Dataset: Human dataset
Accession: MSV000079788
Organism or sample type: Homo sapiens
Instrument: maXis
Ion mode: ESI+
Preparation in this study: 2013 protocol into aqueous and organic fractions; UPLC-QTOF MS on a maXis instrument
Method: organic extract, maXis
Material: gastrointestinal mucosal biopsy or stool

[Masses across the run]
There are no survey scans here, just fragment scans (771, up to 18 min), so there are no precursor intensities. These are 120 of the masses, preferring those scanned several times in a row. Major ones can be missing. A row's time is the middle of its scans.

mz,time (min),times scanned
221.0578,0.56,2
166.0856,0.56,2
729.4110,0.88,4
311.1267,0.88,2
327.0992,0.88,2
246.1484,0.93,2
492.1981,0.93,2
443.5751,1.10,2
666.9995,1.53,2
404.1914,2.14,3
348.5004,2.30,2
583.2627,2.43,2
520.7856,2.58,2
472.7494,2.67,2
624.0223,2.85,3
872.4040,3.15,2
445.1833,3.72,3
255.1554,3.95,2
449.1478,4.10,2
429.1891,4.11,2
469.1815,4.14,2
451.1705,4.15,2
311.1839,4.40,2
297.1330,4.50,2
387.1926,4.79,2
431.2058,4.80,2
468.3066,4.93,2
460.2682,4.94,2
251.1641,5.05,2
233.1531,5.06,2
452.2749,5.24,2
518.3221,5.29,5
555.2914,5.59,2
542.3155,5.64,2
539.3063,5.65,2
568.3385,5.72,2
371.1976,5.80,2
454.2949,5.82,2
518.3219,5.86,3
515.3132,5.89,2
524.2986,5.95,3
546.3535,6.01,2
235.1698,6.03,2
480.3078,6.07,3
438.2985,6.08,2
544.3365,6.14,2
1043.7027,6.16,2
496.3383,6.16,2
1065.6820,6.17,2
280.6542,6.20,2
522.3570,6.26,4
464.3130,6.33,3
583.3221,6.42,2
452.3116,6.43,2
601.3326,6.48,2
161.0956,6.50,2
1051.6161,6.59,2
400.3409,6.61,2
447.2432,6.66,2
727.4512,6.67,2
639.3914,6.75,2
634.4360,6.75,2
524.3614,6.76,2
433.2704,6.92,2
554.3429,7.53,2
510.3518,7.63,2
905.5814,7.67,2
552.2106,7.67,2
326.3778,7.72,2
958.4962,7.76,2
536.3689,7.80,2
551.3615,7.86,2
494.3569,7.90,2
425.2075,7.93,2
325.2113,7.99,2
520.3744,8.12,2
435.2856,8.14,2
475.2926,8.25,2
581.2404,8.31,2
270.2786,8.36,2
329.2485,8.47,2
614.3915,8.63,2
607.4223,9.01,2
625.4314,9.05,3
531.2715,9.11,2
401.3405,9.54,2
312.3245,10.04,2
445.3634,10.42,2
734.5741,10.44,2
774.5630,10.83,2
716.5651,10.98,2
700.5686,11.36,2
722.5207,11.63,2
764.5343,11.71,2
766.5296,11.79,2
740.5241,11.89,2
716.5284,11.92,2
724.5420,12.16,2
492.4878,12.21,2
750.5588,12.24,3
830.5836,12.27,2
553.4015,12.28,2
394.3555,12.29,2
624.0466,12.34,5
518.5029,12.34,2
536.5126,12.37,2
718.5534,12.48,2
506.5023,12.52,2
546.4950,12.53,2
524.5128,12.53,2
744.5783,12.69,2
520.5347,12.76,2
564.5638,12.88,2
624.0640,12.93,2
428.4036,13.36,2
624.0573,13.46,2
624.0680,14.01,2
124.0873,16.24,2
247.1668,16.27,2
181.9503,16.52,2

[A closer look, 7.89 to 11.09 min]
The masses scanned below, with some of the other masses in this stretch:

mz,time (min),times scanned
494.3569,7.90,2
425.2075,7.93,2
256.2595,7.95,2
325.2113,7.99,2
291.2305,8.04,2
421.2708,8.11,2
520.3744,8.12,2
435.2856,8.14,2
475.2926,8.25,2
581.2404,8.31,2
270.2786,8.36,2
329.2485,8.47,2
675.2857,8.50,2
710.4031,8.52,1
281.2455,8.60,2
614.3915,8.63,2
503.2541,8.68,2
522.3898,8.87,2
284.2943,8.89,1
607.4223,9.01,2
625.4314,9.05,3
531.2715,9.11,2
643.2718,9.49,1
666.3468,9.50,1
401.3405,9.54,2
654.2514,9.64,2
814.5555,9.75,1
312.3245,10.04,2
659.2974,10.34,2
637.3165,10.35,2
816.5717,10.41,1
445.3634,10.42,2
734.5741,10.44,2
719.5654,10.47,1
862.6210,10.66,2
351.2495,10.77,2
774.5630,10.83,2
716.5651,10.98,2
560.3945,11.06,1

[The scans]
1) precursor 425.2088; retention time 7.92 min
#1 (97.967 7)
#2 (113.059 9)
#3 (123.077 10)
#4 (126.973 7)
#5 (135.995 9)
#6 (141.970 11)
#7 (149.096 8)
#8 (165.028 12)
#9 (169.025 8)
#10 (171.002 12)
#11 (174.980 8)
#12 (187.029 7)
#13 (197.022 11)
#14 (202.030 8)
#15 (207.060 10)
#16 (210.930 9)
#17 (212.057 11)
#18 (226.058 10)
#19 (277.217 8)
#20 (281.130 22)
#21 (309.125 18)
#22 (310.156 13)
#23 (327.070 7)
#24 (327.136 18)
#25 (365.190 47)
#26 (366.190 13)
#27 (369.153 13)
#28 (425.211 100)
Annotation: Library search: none. Formula: undetermined. Fragments with one fitting formula: 149.096 C10H13O+.

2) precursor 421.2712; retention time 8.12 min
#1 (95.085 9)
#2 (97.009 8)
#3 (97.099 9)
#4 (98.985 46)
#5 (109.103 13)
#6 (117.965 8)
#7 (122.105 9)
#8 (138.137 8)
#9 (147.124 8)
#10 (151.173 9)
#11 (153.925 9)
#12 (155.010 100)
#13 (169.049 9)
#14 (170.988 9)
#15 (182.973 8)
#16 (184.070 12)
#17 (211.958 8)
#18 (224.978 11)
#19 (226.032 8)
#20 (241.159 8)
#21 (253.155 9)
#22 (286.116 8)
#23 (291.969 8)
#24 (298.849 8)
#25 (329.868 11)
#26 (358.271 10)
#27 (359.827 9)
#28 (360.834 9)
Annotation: Tentative composition C21H42O6P+. A better scan would help confirm this. Confidence 0.70.
Annotated peaks:
  253.155 C11H26O4P+
  155.010 C3H8O5P+
  98.985 H4O4P+
  95.085 C7H11+
Chance of each structure for C21H41O6P [M+H]+:
  0.10 CCCCCCCC=CCCCCCCCCC1OCC(COP(=O)(O)O)O1
  0.07 CCCCCCCCC=CCCCCCCCC1OCC(COP(=O)(O)O)O1
  0.05 CPA(18:0/0:0), CCCCCCCCCCCCCCCCCC(=O)OCC1COP(=O)(O)O1
  0.78 other

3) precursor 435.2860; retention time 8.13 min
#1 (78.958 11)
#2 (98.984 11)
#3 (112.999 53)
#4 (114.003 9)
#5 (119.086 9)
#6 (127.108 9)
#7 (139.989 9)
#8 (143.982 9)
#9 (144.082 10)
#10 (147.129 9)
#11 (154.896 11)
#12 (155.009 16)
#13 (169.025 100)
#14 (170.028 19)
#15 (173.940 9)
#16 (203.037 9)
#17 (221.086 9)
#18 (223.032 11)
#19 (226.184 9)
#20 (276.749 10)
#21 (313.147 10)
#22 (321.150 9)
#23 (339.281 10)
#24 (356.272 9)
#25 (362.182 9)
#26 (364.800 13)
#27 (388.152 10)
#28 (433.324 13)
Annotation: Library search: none. Formula candidates: C22H44O6P+, score 0.34. Fragments with one fitting formula: 119.086 C9H11+.

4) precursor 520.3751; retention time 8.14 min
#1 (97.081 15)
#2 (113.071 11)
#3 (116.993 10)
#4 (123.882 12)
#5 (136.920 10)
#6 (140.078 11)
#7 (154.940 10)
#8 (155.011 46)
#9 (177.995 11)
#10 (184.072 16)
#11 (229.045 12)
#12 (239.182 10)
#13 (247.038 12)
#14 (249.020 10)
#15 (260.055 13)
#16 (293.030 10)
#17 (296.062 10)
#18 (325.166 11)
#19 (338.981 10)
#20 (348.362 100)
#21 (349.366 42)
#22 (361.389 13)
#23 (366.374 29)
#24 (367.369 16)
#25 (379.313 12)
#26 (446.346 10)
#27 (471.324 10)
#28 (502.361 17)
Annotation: Tentative composition C27H55NO6P+. A better scan would help confirm this.

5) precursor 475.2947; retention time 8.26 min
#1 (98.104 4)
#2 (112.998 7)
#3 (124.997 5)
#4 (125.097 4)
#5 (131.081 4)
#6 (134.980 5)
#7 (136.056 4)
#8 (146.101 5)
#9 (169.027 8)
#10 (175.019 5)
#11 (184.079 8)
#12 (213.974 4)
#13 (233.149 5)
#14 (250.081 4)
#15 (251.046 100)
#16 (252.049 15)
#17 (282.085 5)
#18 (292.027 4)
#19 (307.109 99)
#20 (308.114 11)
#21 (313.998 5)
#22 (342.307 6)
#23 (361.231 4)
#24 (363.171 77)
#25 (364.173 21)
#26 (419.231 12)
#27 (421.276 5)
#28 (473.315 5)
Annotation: [M+H]+ of C28H43O4P; best candidate, uncertain: bis(2,4-ditert-butylphenyl) hydrogen phosphate, CC(C)(C)c1ccc(OP(=O)(O)Oc2ccc(C(C)(C)C)cc2C(C)(C)C)c(C(C)(C)C)c1. Confidence 0.54. Likely class: Organic phosphoric acids and derivatives. A better scan would help confirm this.
Annotated peaks:
  419.231 C24H36O4P+ (loss of C4H8)
  363.171 C20H28O4P+
  307.109 C16H20O4P+
  251.046 C12H12O4P+
Chance of each structure for C28H43O4P [M+H]+:
  0.54 bis(2,4-ditert-butylphenyl) hydrogen phosphate, CC(C)(C)c1ccc(OP(=O)(O)Oc2ccc(C(C)(C)C)cc2C(C)(C)C)c(C(C)(C)C)c1
  0.46 other

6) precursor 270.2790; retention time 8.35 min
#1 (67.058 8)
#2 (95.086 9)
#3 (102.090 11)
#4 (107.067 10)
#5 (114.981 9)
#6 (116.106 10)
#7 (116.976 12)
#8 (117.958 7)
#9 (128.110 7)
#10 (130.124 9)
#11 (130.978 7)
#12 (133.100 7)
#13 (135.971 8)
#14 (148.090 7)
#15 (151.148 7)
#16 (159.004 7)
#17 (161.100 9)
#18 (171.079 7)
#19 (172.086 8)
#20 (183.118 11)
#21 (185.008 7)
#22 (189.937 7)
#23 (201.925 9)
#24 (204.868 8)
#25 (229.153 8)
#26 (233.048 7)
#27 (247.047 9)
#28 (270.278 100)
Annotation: Tentative composition C17H36NO+. A better scan would help confirm this.

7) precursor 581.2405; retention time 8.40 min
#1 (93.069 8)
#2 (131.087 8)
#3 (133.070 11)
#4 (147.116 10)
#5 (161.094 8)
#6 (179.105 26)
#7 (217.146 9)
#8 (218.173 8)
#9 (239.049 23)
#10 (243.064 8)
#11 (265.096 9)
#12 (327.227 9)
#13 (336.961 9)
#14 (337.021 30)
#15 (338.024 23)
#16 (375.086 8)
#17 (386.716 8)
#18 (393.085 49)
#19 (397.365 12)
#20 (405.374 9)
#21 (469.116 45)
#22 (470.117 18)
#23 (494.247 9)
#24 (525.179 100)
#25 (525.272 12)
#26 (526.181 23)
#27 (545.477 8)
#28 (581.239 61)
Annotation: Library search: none. Formula: undetermined. Losses from the precursor: C4H8 to 525.179. Fragments with one fitting formula: 93.069 C7H9+.

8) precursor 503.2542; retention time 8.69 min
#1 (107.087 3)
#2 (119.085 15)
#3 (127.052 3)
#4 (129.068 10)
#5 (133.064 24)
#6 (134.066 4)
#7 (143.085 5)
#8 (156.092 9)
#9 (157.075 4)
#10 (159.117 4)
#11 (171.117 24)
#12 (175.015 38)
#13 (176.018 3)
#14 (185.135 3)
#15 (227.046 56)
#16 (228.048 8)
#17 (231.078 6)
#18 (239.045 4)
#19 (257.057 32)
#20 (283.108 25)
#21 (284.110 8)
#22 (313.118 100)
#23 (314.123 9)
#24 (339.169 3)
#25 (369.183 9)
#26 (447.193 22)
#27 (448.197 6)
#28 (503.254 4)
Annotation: Tentative composition C28H40O6P+. Confidence 0.52.
Annotated peaks:
  503.254 C28H40O6P+ precursor
  447.193 C24H32O6P+ (loss of C4H8)
  313.118 C15H22O5P+
  283.108 C14H20O4P+
  257.057 C11H14O5P+
  231.078 C10H16O4P+
  227.046 C10H12O4P+
  175.015 C6H8O4P+
  171.117 C13H15+
  159.117 C12H15+
  143.085 C11H11+
  133.064 C9H9O+
  119.085 C9H11+

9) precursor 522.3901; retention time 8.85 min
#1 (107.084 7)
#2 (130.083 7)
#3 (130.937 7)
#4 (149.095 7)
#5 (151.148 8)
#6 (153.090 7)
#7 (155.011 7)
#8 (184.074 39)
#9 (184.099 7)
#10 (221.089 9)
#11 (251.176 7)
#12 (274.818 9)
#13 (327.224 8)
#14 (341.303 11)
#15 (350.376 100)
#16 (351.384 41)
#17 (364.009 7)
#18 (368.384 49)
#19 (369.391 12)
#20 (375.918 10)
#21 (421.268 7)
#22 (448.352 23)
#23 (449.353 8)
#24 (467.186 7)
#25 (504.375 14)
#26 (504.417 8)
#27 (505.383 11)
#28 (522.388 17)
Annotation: A weak lead: LPE O-22:1, C27H56NO6P, [M+H]+. Confidence 0.59.
Annotated peaks:
  522.388 C27H57NO6P+ precursor
  448.352 C24H51NO4P+ (loss of C3H6O2)
  350.376 C24H48N+
  341.303 C21H41O3+
  251.176 C12H28O3P+
  184.074 C5H15NO4P+
  155.011 C3H8O5P+
  153.090 C9H13O2+
  151.148 C11H19+
  149.095 C10H13O+

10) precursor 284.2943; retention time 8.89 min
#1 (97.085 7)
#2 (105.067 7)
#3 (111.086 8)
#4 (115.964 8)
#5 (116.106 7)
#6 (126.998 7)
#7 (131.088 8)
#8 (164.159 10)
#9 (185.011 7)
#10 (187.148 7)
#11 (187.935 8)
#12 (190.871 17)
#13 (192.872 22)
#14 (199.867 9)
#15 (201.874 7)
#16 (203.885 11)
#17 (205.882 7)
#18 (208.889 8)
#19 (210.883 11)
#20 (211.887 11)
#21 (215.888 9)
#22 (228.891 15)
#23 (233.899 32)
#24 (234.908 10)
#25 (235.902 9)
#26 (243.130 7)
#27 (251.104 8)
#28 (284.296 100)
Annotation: Tentative composition C18H38NO+. Much of the strong signal is not assigned to this ion.

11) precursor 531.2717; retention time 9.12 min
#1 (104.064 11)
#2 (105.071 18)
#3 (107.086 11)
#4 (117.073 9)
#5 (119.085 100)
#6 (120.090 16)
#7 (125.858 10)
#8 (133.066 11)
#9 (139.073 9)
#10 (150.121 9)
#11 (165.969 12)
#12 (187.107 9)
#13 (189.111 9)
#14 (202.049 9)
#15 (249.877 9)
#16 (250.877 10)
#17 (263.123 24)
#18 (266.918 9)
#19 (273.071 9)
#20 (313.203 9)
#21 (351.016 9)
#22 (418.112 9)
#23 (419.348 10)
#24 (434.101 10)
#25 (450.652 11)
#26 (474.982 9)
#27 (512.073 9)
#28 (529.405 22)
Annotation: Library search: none. Formula: undetermined. Fragments with one fitting formula: 119.085 C9H11+, 107.086 C8H11+.

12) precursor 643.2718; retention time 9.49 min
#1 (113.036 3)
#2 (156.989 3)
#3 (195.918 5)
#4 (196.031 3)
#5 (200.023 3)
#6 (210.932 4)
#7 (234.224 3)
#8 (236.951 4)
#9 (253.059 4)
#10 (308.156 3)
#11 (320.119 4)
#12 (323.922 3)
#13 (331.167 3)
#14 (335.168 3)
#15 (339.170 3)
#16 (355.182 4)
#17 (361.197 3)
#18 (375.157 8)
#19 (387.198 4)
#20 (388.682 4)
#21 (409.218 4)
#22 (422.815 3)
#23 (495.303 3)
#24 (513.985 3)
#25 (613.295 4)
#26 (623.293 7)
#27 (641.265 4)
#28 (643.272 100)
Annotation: Tentative composition C32H44NaO12+.

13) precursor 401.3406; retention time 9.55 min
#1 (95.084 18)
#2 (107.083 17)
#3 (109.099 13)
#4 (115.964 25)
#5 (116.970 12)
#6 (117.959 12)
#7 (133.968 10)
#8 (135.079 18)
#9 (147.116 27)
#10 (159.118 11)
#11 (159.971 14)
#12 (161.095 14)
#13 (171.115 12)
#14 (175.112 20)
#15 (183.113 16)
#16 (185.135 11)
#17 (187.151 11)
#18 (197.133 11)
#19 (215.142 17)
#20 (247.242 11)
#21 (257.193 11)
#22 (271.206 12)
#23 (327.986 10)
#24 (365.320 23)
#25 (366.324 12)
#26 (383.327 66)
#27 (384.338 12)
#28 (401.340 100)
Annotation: Composition C27H45O2+; not identified further.

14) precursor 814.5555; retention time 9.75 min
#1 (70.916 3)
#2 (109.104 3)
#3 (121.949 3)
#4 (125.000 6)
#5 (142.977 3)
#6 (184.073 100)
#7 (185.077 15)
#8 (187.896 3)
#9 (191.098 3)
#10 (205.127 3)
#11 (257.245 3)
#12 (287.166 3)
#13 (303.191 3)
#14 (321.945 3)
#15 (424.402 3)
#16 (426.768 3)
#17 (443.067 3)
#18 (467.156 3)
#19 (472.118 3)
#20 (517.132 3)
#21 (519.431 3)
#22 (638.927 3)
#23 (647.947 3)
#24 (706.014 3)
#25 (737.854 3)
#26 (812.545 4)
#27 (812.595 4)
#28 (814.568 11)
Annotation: C44H81NO10P+; most likely C44H80NO10P as [M+H]+. No structure assigned. Confidence 0.76. Likely class: Glycerophospholipids.
Annotated peaks:
  184.073 C5H15NO4P+
  125.000 C2H6O4P+
Chance of each structure:
  0.06 p-isopgf2-pc, CCCCCCCCCCCCCCCC(=O)OCC(COP(=O)([O-])OCC[N+](C)(C)C)OC(=O)CCCC=CCC1C(O)CC(O)C1C=CC(O)CCCCC as [M+H-H2O]+
  0.03 CCCCCCCCCCCCCCC=COCC(COP(=O)([O-])OCC[N+](C)(C)C)OC(=O)CCCC=CCC1C(O)CC(=O)C1C=CC(O)CCCCC as [M+H]+
  0.03 CCCCCCCCCCCCCCC=COCC(COP(=O)([O-])OCC[N+](C)(C)C)OC(=O)CCCC=CCC1C(=O)CC(O)C1C=CC(O)CCCCC as [M+H]+
  0.88 other

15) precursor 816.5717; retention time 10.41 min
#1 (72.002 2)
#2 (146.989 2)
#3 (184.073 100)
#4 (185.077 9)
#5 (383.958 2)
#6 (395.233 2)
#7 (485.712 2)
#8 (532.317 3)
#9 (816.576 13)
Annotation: A weak lead: PC 36:3;O2, C44H82NO10P, [M+H]+. Confidence 0.69.
Annotated peaks:
  816.576 C44H83NO10P+ precursor
  184.073 C5H15NO4P+

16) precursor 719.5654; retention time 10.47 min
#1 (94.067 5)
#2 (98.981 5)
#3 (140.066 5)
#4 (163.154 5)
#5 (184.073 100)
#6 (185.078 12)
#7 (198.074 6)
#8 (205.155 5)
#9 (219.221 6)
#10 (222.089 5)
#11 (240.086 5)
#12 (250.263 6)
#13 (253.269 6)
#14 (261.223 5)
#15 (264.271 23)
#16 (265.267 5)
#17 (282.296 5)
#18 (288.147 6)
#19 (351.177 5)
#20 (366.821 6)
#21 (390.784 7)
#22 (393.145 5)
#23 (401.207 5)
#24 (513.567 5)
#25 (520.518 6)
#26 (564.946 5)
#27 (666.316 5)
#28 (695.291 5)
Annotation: Likely the lipid SM 34:1;O3 (C39H79N2O7P, [M+H]+). Confidence 0.76.
Annotated peaks:
  222.089 C8H17NO4P+
  205.155 C9H21N2O3+
  184.073 C5H15NO4P+

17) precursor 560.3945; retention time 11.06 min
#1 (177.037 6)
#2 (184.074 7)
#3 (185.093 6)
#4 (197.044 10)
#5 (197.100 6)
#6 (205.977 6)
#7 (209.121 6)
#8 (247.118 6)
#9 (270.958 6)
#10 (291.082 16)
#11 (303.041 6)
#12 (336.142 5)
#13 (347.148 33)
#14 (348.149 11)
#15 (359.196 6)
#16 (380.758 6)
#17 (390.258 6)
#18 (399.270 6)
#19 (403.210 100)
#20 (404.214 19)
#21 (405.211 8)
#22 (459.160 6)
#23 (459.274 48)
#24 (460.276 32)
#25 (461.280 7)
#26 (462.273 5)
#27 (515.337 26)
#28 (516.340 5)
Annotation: Tentative composition C34H50N5O2+. Confidence 0.60.
Annotated peaks:
  515.337 C32H43N4O2+ (loss of C2H7N)
  459.274 C28H35N4O2+
  403.210 C24H27N4O2+
  347.148 C20H19N4O2+
  247.118 C12H15N4O2+
Chance of each structure for C34H49N5O2 [M+H]+:
  0.34 CC(=O)c1ccc(Nc2nc3ccc(C(=O)N(CCC(C)C)CCC(C)C)cc3n2CCCN2CCCCC2)cc1
  0.66 other

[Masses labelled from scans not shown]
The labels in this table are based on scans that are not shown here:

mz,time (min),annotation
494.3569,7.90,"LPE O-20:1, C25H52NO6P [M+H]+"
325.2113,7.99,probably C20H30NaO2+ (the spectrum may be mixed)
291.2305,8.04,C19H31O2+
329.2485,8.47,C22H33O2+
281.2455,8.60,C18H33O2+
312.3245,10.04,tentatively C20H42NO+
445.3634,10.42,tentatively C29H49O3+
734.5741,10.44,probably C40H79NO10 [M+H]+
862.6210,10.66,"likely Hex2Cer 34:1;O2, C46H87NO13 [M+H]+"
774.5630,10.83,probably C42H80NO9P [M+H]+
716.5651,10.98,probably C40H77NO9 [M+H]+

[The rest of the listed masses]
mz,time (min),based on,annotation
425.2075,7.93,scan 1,not assigned
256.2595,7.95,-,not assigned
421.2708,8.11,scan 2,tentatively C21H42O6P+
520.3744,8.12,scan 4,tentatively C27H55NO6P+
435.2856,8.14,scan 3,not assigned
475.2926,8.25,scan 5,"tentatively bis(2,4-ditert-butylphenyl) hydrogen phosphate, C28H43O4P [M+H]+, usually a lab contaminant"
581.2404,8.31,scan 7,not assigned
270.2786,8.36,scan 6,tentatively C17H36NO+
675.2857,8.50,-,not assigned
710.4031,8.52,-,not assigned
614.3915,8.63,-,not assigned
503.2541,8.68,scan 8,tentatively C28H40O6P+
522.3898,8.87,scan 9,"tentatively LPE O-22:1, C27H56NO6P [M+H]+"
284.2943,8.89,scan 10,tentatively C18H38NO+ (the spectrum may be mixed)
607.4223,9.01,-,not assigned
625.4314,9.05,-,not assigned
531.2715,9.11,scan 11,not assigned
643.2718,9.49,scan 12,tentatively C32H44NaO12+
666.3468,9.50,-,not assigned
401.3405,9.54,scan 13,probably C27H45O2+
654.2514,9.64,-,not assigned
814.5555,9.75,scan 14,probably C44H80NO10P [M+H]+
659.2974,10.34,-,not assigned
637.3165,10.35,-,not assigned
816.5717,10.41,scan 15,"tentatively PC 36:3;O2, C44H82NO10P [M+H]+"
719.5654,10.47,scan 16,"likely SM 34:1;O3, C39H79N2O7P [M+H]+"
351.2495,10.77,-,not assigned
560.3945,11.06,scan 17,tentatively C34H50N5O2+